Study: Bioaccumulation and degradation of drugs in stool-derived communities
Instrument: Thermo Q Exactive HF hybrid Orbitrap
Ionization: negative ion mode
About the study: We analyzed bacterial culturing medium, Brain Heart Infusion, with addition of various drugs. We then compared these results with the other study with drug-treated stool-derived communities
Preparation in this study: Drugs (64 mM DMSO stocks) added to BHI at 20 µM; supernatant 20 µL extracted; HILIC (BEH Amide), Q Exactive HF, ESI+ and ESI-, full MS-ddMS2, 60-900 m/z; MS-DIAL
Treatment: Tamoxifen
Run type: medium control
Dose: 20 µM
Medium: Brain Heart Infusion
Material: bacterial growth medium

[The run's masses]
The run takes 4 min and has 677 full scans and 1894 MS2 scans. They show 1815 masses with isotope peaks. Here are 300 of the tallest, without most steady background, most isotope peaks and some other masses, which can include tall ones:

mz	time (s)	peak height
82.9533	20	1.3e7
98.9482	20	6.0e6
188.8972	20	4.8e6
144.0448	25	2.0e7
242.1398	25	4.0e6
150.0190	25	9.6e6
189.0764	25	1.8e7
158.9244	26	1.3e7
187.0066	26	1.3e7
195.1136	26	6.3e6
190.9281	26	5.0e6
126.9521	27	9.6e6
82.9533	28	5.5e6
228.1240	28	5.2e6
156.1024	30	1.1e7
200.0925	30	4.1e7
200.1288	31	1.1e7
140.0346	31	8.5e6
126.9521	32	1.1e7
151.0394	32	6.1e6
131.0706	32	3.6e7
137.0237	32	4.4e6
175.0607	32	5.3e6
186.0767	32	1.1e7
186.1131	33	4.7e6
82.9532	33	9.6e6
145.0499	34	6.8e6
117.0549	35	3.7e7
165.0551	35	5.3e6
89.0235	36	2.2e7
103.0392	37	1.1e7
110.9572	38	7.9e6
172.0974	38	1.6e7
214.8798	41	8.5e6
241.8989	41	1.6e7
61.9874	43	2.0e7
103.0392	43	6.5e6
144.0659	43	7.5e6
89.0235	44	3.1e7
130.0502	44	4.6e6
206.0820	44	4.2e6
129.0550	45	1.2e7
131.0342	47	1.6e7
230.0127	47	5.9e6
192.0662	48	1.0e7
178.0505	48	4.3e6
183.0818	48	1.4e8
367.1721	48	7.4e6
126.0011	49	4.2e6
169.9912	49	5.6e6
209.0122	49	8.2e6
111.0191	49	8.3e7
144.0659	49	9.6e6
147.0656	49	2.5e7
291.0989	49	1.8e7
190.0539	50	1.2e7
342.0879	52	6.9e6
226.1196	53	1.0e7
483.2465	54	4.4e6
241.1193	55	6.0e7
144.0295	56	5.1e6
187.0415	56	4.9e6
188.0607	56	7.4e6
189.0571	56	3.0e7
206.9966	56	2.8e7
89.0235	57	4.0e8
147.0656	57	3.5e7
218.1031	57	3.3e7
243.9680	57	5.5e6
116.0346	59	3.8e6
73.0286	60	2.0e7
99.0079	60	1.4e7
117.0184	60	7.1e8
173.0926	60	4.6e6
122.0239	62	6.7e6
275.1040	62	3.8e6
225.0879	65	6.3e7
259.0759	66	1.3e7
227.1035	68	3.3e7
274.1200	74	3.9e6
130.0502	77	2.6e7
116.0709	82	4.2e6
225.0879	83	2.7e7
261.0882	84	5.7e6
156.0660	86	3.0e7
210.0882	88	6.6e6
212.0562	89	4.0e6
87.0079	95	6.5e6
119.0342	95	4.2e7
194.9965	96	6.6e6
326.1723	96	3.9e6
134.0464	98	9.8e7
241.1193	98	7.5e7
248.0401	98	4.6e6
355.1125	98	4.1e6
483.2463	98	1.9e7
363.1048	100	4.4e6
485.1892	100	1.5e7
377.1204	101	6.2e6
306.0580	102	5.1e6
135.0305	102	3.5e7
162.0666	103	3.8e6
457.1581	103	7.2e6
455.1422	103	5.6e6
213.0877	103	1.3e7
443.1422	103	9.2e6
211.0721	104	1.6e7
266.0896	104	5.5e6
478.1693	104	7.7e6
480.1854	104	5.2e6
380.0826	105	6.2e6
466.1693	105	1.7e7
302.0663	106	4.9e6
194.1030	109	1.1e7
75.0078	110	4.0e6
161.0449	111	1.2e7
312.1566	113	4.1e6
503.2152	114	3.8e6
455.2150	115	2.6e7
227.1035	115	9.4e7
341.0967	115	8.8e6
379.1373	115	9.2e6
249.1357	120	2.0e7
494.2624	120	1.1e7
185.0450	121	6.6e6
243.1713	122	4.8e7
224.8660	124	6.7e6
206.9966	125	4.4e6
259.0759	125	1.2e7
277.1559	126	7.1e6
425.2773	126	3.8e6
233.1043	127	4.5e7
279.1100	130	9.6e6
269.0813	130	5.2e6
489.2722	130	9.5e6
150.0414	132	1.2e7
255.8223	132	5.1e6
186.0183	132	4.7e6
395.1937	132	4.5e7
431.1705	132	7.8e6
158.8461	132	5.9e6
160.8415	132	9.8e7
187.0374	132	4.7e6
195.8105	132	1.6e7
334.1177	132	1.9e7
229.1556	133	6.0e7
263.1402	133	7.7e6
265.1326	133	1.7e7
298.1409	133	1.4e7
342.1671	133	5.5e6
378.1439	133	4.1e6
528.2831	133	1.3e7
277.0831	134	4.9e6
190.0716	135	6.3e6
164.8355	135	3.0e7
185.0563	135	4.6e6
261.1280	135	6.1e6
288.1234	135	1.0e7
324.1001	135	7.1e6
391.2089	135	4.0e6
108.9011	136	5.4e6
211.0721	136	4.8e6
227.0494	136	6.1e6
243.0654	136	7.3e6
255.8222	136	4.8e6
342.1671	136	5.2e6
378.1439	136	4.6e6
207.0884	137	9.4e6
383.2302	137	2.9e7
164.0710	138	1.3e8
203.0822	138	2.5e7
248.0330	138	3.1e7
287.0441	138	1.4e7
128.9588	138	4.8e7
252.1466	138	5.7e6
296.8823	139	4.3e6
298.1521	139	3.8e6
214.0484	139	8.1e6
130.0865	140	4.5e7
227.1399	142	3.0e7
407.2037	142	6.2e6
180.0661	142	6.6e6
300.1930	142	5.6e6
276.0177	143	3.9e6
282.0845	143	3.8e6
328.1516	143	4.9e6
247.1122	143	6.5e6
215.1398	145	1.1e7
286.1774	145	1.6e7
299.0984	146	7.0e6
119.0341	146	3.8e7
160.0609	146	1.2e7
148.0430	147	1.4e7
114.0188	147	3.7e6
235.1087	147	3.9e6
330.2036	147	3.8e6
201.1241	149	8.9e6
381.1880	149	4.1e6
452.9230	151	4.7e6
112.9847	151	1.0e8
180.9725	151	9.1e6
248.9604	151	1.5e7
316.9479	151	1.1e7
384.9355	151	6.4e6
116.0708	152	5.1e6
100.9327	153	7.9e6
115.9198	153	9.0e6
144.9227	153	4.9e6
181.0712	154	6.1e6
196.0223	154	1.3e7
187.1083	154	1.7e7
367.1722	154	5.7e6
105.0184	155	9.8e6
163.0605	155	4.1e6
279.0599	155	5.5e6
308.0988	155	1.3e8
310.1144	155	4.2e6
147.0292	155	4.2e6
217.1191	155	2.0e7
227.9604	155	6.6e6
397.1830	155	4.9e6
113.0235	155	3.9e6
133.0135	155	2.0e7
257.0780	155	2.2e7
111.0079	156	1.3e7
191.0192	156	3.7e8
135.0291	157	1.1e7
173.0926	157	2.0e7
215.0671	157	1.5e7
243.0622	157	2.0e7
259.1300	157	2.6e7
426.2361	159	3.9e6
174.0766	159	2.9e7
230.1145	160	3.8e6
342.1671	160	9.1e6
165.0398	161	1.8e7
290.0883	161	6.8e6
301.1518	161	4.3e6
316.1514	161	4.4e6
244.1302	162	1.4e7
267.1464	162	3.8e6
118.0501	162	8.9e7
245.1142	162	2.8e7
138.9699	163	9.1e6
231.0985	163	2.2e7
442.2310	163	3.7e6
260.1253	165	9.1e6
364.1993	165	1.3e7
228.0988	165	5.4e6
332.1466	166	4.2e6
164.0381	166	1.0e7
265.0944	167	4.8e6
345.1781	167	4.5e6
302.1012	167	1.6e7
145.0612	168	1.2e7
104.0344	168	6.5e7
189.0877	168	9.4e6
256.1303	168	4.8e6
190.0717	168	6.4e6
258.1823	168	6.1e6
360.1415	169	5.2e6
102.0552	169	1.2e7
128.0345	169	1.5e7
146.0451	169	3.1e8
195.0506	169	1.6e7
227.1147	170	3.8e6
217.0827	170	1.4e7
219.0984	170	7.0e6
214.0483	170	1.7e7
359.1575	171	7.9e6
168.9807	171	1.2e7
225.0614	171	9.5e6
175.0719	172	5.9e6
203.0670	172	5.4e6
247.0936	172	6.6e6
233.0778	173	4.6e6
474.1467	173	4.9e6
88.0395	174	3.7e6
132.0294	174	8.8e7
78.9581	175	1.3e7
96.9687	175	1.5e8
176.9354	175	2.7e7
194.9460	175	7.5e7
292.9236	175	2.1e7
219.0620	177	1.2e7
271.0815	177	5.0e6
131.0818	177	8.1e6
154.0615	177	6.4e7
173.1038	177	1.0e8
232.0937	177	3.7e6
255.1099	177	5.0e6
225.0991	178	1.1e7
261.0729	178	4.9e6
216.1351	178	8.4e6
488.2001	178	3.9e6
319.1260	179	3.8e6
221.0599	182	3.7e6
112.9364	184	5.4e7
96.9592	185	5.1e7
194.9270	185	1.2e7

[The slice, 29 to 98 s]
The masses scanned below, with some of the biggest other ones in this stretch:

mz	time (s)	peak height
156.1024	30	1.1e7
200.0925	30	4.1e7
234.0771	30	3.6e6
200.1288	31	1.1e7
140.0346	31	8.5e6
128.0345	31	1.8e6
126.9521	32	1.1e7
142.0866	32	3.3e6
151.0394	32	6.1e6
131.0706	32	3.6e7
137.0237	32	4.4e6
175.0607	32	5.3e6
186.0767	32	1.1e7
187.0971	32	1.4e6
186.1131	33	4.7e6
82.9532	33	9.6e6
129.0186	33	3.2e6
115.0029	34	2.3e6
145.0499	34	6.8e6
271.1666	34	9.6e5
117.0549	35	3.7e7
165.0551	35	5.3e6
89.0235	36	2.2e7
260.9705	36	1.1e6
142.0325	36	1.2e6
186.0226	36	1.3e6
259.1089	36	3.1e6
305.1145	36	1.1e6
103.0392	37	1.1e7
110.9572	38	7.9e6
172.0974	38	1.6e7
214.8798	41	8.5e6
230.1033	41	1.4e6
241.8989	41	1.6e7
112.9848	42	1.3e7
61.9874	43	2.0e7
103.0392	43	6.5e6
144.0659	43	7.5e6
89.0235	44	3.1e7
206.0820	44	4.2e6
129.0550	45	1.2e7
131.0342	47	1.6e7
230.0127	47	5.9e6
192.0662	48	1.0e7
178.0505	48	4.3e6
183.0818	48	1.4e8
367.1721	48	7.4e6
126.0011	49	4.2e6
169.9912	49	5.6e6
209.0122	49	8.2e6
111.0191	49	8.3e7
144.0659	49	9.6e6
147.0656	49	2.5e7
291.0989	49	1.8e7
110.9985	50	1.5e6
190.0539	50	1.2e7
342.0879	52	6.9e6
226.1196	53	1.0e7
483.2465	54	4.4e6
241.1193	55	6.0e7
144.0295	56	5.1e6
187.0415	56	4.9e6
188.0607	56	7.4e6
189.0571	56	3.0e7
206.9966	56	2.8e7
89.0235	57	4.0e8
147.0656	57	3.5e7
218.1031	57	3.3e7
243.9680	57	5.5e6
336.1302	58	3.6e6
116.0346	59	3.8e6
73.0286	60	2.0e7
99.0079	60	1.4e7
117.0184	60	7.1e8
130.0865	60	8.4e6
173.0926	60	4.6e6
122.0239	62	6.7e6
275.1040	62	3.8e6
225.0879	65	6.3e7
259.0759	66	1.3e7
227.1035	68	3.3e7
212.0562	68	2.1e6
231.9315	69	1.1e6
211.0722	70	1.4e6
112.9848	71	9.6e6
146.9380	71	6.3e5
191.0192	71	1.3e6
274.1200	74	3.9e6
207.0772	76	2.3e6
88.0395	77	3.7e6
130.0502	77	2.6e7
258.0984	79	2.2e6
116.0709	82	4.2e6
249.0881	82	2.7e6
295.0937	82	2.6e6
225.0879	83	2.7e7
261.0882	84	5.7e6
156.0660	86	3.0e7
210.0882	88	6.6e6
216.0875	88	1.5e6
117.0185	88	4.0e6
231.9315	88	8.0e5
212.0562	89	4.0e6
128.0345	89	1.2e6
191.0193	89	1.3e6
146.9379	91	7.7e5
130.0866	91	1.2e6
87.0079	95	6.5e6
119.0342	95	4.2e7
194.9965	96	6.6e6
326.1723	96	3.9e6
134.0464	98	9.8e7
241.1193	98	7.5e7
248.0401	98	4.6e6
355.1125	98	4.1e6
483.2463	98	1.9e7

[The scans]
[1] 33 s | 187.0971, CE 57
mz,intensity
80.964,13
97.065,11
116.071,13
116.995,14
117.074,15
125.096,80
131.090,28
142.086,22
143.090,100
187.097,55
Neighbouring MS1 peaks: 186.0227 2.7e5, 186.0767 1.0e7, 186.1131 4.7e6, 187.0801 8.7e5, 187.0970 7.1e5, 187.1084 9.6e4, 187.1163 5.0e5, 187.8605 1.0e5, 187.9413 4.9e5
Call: Composition C9H15O4-; not identified further. Some main peaks are unassigned, so the spectrum may be mixed. The spectrum may be mixed.

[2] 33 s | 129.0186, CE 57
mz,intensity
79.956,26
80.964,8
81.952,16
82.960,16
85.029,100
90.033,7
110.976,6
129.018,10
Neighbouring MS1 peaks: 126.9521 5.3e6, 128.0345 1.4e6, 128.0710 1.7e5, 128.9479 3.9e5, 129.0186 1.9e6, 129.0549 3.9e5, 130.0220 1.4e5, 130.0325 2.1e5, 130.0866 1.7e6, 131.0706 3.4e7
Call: Ion C5H5O4-, likely [M-H]- of C5H6O4; structure open.
Candidates for C5H6O4 [M-H]-, with the chance of each:
Citraconic acid, CC(=CC(=O)O)C(=O)O, p=0.11
Itaconic acid, C=C(CC(=O)O)C(=O)O, p=0.07
2-(4-oxooxetan-2-yl)acetic acid, O=C(O)CC1CC(=O)O1, p=0.05
3-acetyloxirane-2-carboxylic acid, CC(=O)C1OC1C(=O)O, p=0.03
none of these, p=0.74
Assigned peaks:
129.018 precursor
85.029 C4H5O2-

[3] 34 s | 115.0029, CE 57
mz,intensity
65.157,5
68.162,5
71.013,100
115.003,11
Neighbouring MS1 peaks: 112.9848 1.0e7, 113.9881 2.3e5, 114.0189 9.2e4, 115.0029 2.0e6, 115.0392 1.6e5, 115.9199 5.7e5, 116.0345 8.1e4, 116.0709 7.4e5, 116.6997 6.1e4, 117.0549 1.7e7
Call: Composition C4H3O4-; not identified further. A better scan would help confirm this.
Assigned peaks:
115.003 precursor
71.013 C3H3O2-

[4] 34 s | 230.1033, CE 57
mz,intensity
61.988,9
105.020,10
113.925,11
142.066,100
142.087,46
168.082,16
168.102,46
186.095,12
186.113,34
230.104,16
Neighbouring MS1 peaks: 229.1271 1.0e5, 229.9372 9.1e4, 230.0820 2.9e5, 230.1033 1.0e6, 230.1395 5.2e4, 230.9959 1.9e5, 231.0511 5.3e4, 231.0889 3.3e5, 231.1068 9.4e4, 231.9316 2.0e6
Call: Ion C10H16NO5-, likely [M-H]- of C10H17NO5; structure open.

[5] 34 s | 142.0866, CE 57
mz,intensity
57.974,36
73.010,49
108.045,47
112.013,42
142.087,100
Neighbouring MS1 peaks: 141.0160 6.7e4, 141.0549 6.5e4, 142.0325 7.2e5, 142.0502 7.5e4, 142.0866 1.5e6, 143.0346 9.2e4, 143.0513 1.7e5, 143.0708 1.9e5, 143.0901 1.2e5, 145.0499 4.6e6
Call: Best ion formula, uncertain: C7H12NO2-. May be an in-source fragment.

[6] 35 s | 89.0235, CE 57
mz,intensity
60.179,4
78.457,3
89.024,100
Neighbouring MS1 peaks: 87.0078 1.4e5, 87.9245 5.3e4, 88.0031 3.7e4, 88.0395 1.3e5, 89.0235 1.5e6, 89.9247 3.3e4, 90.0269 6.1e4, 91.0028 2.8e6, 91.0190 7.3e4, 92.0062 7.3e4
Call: Best ion formula, uncertain: C3H5O3-. May be an in-source fragment.

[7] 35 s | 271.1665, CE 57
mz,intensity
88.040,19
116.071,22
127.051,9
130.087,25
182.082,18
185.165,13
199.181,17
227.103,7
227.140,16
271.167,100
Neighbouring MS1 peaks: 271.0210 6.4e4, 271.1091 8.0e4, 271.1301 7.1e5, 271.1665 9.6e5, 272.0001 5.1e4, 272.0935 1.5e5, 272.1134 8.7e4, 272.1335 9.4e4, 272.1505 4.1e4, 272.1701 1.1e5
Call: Best ion formula, uncertain: C13H23N2O4-. Likely class: Carboxylic acids and derivatives.
Candidates for C13H24N2O4 [M-H]-, with the chance of each:
CC(=O)NC(C(=O)NC(CC(C)C)C(=O)O)C(C)C, p=0.07
CC(=O)NC(CC(C)C)C(=O)NC(C(=O)O)C(C)C, p=0.05
none of these, p=0.88
Assigned peaks:
271.167 precursor
227.140 C11H19N2O3-
227.103 C10H15N2O4-
199.181 C11H23N2O-
185.165 C10H21N2O-
182.082 C9H12NO3-
130.087 C6H12NO2-
127.051 C5H7N2O2-
116.071 C5H10NO2-
88.040 C3H6NO2-

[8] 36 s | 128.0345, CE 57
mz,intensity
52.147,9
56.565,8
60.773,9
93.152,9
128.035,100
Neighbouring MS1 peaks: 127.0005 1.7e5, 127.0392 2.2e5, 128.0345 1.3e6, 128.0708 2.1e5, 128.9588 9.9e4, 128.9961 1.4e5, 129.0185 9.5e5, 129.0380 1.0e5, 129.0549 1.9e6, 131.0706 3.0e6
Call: Best ion formula, uncertain: C5H6NO3-. A better scan would help confirm this.

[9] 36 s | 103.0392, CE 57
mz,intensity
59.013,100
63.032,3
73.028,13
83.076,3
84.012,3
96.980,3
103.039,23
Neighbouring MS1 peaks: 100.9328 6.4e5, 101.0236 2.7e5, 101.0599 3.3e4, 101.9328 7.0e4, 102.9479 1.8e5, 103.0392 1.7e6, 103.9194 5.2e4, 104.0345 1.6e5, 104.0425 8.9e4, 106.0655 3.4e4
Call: Composition C4H7O3-; not identified further. A better scan would help confirm this.
Assigned peaks:
103.039 precursor
73.028 C3H5O2-
59.013 C2H3O2-

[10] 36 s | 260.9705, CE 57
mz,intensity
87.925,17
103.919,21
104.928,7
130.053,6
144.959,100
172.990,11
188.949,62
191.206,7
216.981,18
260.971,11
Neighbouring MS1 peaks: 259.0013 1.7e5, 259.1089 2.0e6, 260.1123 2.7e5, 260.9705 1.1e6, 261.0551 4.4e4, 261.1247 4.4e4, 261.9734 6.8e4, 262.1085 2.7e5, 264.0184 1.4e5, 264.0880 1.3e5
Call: Likely inorganic or metal-containing ion.

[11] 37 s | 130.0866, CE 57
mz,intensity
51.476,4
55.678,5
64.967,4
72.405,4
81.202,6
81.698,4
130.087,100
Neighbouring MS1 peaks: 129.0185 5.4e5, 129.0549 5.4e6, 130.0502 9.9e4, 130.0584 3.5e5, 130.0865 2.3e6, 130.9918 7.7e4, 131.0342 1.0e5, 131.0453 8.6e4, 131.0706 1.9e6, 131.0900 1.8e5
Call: Composition C6H12NO2-; not identified further. A better scan would help confirm this.

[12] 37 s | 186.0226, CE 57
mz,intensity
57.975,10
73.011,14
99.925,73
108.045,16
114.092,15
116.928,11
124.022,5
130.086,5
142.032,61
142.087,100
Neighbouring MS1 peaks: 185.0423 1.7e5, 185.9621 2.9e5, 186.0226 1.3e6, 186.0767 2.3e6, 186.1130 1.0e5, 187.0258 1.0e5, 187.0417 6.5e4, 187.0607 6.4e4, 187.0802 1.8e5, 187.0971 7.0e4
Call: Best ion formula, uncertain: C7H8NO3S-. Some main peaks are unassigned, so the spectrum may be mixed. The spectrum may be mixed.

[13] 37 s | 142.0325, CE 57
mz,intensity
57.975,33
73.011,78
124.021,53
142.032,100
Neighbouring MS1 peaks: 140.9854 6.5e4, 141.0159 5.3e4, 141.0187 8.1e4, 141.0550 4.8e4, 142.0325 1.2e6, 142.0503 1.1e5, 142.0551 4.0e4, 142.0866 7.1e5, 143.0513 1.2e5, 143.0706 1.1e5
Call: Ion C6H8NOS-, likely [M-H]- of C6H9NOS; structure open.
Assigned peaks:
142.032 precursor
124.021 C6H6NS-
73.011 C3H5S-
57.975 CNS-

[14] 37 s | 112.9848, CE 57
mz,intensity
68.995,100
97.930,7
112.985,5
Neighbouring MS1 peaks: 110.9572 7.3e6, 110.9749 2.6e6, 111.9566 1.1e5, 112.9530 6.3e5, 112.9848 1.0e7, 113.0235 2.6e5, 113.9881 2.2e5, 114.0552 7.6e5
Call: Likely Trifluoroacetic acid, O=C(O)C(F)(F)F (C2HF3O2, [M-H]-).
Candidates for C2HF3O2 [M-H]-, with the chance of each:
Trifluoroacetic acid, O=C(O)C(F)(F)F, p=0.82
none of these, p=0.18
Assigned peaks:
112.985 precursor
68.995 CF3-

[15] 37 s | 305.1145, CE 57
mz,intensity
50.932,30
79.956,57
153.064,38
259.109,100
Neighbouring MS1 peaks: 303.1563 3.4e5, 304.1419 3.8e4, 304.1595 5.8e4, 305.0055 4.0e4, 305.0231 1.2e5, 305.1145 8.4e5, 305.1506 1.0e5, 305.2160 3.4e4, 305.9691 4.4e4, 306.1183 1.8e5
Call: Composition C15H17N2O5-; not identified further. A better scan would help confirm this.
Assigned peaks:
259.109 C14H15N2O3-
153.064 C7H9N2O2-

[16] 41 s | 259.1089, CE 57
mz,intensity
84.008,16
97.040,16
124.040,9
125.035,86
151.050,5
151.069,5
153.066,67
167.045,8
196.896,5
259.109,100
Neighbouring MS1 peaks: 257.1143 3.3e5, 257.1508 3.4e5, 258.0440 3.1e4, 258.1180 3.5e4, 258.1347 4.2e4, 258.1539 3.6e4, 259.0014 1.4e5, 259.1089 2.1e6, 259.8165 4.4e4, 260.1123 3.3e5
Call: Level 2: cyclo(tyrosyl-prolyl) | C14H16N2O3 | [M-H]- | O=C1C(Cc2ccc(O)cc2)N=C(O)C2CCCN12.
Assigned peaks:
259.109 precursor
153.066 C7H9N2O2-
125.035 C5H5N2O2-
124.040 C6H6NO2-
97.040 C4H5N2O-
84.008 C3H2NO2-

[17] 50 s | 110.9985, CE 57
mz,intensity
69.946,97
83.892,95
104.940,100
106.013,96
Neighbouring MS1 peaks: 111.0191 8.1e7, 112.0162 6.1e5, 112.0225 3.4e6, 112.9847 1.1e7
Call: Likely inorganic or metal-containing ion. The spectrum may be mixed.

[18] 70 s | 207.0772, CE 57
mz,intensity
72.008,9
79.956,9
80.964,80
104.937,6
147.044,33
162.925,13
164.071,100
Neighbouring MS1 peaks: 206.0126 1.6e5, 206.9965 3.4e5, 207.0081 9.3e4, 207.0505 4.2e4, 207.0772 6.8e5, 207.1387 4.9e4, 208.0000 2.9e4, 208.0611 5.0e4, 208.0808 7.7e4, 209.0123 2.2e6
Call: Likely N-carbamoylphenylalanine, NC(=O)NC(Cc1ccccc1)C(=O)O (C10H12N2O3, [M-H]-).
Candidates for C10H12N2O3 [M-H]-, with the chance of each:
N-carbamoylphenylalanine, NC(=O)NC(Cc1ccccc1)C(=O)O, p=0.75
none of these, p=0.25
Assigned peaks:
164.071 C9H10NO2-
147.044 C9H7O2-
72.008 C2H2NO2-

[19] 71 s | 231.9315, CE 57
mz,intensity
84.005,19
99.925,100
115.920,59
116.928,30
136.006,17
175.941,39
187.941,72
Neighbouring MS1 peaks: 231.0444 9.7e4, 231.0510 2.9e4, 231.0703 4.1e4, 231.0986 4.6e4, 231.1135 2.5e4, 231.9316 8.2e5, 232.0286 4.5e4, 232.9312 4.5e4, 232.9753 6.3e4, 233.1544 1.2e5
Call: Likely inorganic or metal-containing ion.

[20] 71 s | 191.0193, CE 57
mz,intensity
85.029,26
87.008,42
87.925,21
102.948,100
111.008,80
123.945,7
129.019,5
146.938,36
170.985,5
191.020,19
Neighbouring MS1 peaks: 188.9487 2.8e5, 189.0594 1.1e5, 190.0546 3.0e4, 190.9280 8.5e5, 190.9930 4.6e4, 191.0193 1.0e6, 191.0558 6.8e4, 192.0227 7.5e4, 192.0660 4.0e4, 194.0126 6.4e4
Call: Likely Citric acid, O=C(O)CC(O)(CC(=O)O)C(=O)O (C6H8O7, [M-H]-). The spectrum may be mixed.

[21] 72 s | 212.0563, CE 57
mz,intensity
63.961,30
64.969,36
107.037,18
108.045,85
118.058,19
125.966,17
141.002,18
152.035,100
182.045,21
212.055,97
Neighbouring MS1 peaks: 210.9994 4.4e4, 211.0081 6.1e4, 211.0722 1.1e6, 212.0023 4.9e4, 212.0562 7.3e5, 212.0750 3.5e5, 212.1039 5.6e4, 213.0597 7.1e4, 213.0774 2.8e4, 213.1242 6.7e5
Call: Best ion formula, uncertain: C9H10NO5-. The call may need more than this one scan.
Assigned peaks:
212.055 precursor
182.045 C8H8NO4-
152.035 C7H6NO3-
108.045 C6H6NO-

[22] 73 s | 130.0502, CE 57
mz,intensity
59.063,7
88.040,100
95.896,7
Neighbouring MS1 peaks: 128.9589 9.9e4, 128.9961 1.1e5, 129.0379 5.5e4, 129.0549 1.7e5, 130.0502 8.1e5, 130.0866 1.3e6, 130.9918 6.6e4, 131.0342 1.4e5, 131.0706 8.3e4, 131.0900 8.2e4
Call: Ion C5H8NO3-, likely [M-H]- of C5H9NO3; structure open. The spectrum may be mixed.
Candidates for C5H9NO3 [M-H]-, with the chance of each:
N-acetylalanine, CC(=O)NC(C)C(=O)O, p=0.41
2-(1-hydroxyethenylamino)propanoic acid, C=C(O)NC(C)C(=O)O, p=0.19
N-Acetyl-beta-alanine, CC(=O)NCCC(=O)O, p=0.11
none of these, p=0.29
Assigned peaks:
88.040 C3H6NO2-

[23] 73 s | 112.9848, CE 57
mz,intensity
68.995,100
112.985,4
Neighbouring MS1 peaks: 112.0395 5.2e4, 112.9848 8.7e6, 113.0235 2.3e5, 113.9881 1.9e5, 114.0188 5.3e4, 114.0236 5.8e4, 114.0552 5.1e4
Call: Likely Trifluoroacetic acid, O=C(O)C(F)(F)F (C2HF3O2, [M-H]-). Likely class: Carboxylic acids and derivatives. A better scan would help confirm this.
Candidates for C2HF3O2 [M-H]-, with the chance of each:
Trifluoroacetic acid, O=C(O)C(F)(F)F, p=0.78
none of these, p=0.22
Assigned peaks:
112.985 precursor
68.995 CF3-

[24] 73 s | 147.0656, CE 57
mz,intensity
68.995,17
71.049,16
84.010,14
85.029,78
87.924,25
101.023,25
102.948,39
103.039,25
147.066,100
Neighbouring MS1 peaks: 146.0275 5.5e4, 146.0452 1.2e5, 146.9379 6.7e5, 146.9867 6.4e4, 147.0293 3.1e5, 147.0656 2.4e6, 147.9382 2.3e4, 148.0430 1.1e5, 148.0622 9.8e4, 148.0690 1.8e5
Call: Best ion formula, uncertain: C6H11O4-.
Assigned peaks:
147.066 precursor
103.039 C4H7O3-
101.023 C4H5O3-
85.029 C4H5O2-
71.049 C4H7O-

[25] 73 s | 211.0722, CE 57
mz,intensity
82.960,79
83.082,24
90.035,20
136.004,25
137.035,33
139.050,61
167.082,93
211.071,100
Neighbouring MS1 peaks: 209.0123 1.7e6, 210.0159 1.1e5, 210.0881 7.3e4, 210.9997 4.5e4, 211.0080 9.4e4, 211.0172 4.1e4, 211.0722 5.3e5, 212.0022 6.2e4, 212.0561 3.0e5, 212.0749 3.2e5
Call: Losses from the precursor: CO2 to 167.082.

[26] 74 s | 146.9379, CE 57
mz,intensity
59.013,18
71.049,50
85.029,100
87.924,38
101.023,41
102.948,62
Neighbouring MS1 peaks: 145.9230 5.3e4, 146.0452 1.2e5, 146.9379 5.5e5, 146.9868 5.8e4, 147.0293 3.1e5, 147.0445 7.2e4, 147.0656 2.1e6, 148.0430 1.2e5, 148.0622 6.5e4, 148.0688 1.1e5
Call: Losses from the precursor: CO2 to 102.948. The spectrum may be mixed.

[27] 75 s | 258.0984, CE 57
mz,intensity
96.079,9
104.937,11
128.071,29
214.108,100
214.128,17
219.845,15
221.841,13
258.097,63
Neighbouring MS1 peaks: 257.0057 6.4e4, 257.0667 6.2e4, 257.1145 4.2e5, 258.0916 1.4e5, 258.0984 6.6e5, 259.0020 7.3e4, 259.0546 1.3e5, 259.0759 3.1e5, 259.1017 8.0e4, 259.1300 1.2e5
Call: Best ion formula, uncertain: C11H16NO6-. A better scan would help confirm this.
Assigned peaks:
258.097 precursor
214.108 C10H16NO4-
128.071 C6H10NO2-

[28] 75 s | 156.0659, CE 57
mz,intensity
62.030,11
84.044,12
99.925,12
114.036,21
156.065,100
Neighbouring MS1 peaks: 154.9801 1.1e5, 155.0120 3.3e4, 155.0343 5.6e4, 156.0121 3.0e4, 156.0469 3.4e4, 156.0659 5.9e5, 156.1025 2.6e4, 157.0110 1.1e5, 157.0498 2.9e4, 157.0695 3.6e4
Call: Best ion formula, uncertain: C7H10NO3-. A better scan would help confirm this.

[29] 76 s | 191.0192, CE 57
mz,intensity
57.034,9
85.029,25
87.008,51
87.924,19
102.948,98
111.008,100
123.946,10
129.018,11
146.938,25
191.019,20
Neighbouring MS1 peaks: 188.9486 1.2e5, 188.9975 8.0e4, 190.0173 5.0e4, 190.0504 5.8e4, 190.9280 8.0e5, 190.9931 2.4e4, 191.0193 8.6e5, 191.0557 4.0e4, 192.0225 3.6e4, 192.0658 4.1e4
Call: Likely Citric acid, O=C(O)CC(O)(CC(=O)O)C(=O)O (C6H8O7, [M-H]-). Likely class: Carboxylic acids and derivatives. The spectrum may be mixed.
Candidates for C6H8O7 [M-H]-, with the chance of each:
Citric acid, O=C(O)CC(O)(CC(=O)O)C(=O)O, p=0.88
none of these, p=0.12
Assigned peaks:
191.019 precursor
129.018 C5H5O4-
111.008 C5H3O3-
87.008 C3H3O3-
85.029 C4H5O2-
57.034 C3H5O-

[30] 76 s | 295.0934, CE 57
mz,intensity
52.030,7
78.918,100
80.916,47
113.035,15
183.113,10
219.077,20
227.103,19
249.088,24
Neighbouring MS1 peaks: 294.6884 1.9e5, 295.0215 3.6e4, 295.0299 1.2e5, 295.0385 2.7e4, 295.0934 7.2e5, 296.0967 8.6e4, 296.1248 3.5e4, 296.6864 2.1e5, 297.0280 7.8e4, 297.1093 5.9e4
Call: Best ion formula, uncertain: C13H15N2O6-.

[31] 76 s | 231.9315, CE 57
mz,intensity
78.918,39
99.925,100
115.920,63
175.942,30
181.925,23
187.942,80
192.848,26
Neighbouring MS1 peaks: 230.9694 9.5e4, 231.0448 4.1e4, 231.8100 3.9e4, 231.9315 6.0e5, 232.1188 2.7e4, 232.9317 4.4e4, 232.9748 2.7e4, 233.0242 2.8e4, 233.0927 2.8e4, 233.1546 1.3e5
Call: Likely inorganic or metal-containing ion.

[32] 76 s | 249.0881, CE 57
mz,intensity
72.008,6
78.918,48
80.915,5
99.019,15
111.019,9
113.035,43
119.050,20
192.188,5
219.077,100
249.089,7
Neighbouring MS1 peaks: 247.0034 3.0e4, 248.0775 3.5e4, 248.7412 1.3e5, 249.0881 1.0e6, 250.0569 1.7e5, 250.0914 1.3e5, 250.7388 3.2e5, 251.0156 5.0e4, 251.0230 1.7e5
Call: [M-H]- of C12H14N2O4; probably Cyclo-(D-seryl-tyrosyl), O=C1NC(Cc2ccc(O)cc2)C(=O)NC1CO or a near isomer.
Assigned peaks:
249.089 precursor
219.077 C11H11N2O3-
119.050 C8H7O-
113.035 C4H5N2O2-
111.019 C4H3N2O2-
99.019 C3H3N2O2-
72.008 C2H2NO2-

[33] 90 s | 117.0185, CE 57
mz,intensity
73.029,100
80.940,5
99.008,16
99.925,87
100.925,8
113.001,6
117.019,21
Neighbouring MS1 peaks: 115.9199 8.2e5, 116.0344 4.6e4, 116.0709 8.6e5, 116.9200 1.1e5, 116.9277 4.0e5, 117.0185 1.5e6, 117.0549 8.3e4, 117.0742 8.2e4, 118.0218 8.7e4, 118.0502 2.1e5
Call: Likely Succinic acid, O=C(O)CCC(=O)O (C4H6O4, [M-H]-).
Candidates for C4H6O4 [M-H]-, with the chance of each:
Succinic acid, O=C(O)CCC(=O)O, p=0.75
none of these, p=0.25
Assigned peaks:
117.019 precursor
99.008 C4H3O3-
73.029 C3H5O2-

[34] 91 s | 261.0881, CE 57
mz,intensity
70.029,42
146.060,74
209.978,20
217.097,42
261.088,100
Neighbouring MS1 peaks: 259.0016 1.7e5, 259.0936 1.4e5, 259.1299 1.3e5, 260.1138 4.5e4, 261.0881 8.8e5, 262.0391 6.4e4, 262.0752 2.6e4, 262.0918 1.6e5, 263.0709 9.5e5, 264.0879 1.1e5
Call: [M-H]- of C13H14N2O4; a weak lead is O=C(O)CC1NC(=O)C(Cc2ccccc2)NC1=O or something close to it. Likely class: Carboxylic acids and derivatives.
Assigned peaks:
261.088 precursor
217.097 C12H13N2O2-
146.060 C9H8NO-
70.029 C3H4NO-

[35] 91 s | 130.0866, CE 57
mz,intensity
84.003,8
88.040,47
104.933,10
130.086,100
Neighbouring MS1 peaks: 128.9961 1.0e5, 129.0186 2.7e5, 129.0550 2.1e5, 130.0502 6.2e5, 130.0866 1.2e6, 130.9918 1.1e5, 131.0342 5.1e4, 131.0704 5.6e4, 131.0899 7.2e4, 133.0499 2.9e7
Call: Ion C6H12NO2-, likely [M-H]- of C6H13NO2; structure open.
Assigned peaks:
130.086 precursor
88.040 C3H6NO2-

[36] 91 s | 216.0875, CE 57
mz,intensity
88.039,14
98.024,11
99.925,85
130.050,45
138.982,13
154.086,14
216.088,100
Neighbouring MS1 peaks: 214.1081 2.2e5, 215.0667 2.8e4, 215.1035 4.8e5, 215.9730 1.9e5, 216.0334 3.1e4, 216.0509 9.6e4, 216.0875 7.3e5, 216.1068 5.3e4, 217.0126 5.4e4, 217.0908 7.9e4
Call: Best ion formula, uncertain: C9H14NO5-.

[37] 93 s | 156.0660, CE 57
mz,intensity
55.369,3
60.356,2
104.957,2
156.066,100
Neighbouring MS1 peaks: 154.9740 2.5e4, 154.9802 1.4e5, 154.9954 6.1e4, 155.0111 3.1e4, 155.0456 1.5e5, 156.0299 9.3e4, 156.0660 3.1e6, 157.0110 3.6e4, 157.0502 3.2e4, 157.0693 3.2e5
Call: Best ion formula, uncertain: C7H10NO3-. A better scan would help confirm this.

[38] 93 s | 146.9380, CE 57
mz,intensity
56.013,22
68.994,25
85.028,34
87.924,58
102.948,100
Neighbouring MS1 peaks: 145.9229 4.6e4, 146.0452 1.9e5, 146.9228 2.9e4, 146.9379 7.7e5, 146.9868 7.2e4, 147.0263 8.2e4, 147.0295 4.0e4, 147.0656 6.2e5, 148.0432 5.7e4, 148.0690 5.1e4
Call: Likely iron adduct ion: FeC2H3O4-. A better scan would help confirm this. The spectrum may be mixed.

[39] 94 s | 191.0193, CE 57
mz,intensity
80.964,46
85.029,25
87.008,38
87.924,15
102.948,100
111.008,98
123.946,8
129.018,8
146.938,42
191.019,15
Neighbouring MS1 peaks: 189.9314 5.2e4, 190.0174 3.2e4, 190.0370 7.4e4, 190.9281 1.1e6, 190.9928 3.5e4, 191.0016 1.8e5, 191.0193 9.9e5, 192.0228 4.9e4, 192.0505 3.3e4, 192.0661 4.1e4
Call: Likely Citric acid, O=C(O)CC(O)(CC(=O)O)C(=O)O (C6H8O7, [M-H]-). Some main peaks are unassigned, so the spectrum may be mixed. The spectrum may be mixed.

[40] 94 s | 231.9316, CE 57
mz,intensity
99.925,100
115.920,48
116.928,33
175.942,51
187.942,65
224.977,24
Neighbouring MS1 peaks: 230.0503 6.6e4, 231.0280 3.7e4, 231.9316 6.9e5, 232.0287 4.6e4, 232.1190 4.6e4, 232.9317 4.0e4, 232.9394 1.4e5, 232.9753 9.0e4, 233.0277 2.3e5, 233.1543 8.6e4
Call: Likely inorganic or metal-containing ion.

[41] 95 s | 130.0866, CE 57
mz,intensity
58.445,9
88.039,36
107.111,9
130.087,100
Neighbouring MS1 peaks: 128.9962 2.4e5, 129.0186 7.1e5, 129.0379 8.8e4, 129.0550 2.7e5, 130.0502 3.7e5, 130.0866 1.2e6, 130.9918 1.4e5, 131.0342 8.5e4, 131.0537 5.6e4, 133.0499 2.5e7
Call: Ion C6H12NO2-, likely [M-H]- of C6H13NO2; structure open. A better scan would help confirm this.
Candidates for C6H13NO2 [M-H]-, with the chance of each:
Isoleucine, CCC(C)C(N)C(=O)O, p=0.27
none of these, p=0.73
Assigned peaks:
130.087 precursor
88.039 C3H6NO2-

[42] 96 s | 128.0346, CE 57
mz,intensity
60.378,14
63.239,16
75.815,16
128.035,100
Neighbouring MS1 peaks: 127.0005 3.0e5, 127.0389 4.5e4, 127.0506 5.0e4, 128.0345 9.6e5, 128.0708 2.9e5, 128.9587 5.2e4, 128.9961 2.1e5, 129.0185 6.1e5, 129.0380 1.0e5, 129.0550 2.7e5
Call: Best ion formula, uncertain: C5H6NO3-. A better scan would help confirm this.

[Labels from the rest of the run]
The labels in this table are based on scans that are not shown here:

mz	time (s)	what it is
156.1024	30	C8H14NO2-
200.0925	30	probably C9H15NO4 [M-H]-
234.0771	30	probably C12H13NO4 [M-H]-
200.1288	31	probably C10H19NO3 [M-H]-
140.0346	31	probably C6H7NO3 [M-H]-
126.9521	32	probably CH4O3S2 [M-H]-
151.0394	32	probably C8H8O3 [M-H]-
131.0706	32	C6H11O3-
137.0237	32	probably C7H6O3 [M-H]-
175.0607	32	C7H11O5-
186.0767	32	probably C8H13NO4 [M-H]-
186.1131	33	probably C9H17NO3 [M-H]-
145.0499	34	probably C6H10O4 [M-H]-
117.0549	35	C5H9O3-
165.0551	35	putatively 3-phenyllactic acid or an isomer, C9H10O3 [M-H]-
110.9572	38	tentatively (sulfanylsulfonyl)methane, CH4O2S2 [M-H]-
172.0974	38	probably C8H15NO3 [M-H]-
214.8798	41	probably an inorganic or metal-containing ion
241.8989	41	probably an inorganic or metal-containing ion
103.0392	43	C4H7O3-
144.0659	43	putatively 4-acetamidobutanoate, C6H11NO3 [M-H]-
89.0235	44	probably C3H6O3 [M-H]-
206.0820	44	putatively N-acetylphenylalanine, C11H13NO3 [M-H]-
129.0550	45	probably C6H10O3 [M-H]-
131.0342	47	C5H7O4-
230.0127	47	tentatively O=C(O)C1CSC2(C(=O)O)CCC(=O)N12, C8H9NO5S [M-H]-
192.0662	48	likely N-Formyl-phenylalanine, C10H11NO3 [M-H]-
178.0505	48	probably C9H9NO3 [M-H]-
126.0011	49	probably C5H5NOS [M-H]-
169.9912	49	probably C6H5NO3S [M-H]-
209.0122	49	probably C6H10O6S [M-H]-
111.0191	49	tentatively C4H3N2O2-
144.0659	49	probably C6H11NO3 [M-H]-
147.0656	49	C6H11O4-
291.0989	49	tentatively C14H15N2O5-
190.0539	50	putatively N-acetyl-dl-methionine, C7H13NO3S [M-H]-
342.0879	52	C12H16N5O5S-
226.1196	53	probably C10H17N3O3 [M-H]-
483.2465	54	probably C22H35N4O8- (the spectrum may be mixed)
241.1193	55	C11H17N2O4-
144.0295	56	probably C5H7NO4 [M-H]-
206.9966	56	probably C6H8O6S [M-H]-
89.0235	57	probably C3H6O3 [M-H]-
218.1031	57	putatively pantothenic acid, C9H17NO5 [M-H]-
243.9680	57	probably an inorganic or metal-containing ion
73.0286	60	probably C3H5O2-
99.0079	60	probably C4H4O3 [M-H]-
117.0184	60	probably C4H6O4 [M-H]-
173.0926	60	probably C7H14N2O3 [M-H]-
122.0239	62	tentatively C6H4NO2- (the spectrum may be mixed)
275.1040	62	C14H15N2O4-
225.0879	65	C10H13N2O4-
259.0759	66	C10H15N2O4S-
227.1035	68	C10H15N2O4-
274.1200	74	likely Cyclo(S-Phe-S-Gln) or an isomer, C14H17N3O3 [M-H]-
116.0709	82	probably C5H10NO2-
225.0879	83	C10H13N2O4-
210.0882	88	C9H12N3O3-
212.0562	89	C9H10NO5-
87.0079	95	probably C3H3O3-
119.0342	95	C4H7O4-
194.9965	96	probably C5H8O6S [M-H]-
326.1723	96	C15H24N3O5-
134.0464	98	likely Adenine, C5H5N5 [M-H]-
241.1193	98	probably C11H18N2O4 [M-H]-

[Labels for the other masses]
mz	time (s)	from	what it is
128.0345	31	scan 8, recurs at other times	tentatively C5H6NO3- (perhaps background, or a peak's tail)
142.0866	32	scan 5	tentatively C7H12NO2-
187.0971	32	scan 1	probably C9H15O4- (the spectrum may be mixed)
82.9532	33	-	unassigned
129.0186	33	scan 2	probably C5H6O4 [M-H]-
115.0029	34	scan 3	probably C4H3O4-
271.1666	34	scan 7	tentatively C13H23N2O4-
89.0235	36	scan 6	tentatively C3H5O3-
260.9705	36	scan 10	probably an inorganic or metal-containing ion
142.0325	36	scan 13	probably C6H9NOS [M-H]-
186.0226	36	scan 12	tentatively C7H8NO3S- (the spectrum may be mixed)
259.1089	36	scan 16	putatively cyclo(tyrosyl-prolyl), C14H16N2O3 [M-H]-
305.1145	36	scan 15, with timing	probably [M+HCOO]- of the molecule that gives 259.1089 (putatively cyclo(tyrosyl-prolyl))
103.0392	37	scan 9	probably C4H7O3-
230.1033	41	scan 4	probably C10H17NO5 [M-H]-
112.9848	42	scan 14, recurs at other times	likely Trifluoroacetic acid, C2HF3O2 [M-H]-, usually a lab contaminant (perhaps background, or a peak's tail)
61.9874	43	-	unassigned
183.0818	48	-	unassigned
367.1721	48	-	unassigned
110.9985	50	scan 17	probably an inorganic or metal-containing ion
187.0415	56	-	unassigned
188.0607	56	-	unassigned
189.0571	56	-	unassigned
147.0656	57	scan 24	tentatively C6H11O4-
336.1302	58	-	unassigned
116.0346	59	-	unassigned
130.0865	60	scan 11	probably C6H12NO2-
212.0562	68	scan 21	tentatively C9H10NO5-
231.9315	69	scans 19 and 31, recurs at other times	probably an inorganic or metal-containing ion (perhaps background, or a peak's tail)
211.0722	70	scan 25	unassigned
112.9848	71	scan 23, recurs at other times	likely Trifluoroacetic acid, C2HF3O2 [M-H]-, usually a lab contaminant (perhaps background, or a peak's tail)
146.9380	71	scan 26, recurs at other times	unassigned (perhaps background, or a peak's tail)
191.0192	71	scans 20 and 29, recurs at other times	likely Citric acid, C6H8O7 [M-H]- (the spectrum may be mixed) (perhaps background, or a peak's tail)
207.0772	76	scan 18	likely N-carbamoylphenylalanine, C10H12N2O3 [M-H]-
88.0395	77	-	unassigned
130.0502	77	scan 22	probably C5H9NO3 [M-H]- (the spectrum may be mixed)
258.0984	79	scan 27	tentatively C11H16NO6-
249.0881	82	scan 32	likely Cyclo-(D-seryl-tyrosyl) or an isomer, C12H14N2O4 [M-H]-
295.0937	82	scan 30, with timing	probably [M+HCOO]- of the molecule that gives 249.0881 (likely Cyclo-(D-seryl-tyrosyl) or an isomer)
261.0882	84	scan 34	tentatively O=C(O)CC1NC(=O)C(Cc2ccccc2)NC1=O or an isomer, C13H14N2O4 [M-H]-
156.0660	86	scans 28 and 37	tentatively C7H10NO3-
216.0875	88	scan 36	tentatively C9H14NO5-
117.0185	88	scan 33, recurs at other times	likely Succinic acid, C4H6O4 [M-H]- (perhaps background, or a peak's tail)
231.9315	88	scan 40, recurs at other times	probably an inorganic or metal-containing ion (perhaps background, or a peak's tail)
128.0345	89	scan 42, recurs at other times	tentatively C5H6NO3- (perhaps background, or a peak's tail)
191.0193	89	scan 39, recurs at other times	likely Citric acid, C6H8O7 [M-H]- (the spectrum may be mixed) (perhaps background, or a peak's tail)
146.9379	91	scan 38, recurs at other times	probably an iron adduct ion (perhaps background, or a peak's tail)
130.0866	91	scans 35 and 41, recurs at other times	probably C6H13NO2 [M-H]- (perhaps background, or a peak's tail)
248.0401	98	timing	probably [M+CF3COO]- of the molecule that gives 134.0464 (likely Adenine)
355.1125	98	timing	probably [M+CF3COO]- of the molecule that gives 241.1193 (C11H18N2O4)
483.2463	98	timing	probably [2M-H]- of the molecule that gives 241.1193 (C11H18N2O4)

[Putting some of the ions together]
- At 36 s, 2 masses probably come from one molecule, putatively cyclo(tyrosyl-prolyl) (C14H16N2O3): 259.1089 [M-H]- and 305.1145 [M+HCOO]-.
- At 82 s, 2 masses probably come from one molecule, likely Cyclo-(D-seryl-tyrosyl) or an isomer (C12H14N2O4): 249.0881 [M-H]- and 295.0937 [M+HCOO]-.
- At 98 s, 2 masses probably come from one molecule, likely Adenine (C5H5N5): 134.0464 [M-H]- and 248.0401 [M+CF3COO]-.
- At 98 s, 3 masses probably come from one molecule, C11H18N2O4: 241.1193 [M-H]-, 355.1125 [M+CF3COO]- and 483.2463 [2M-H]-.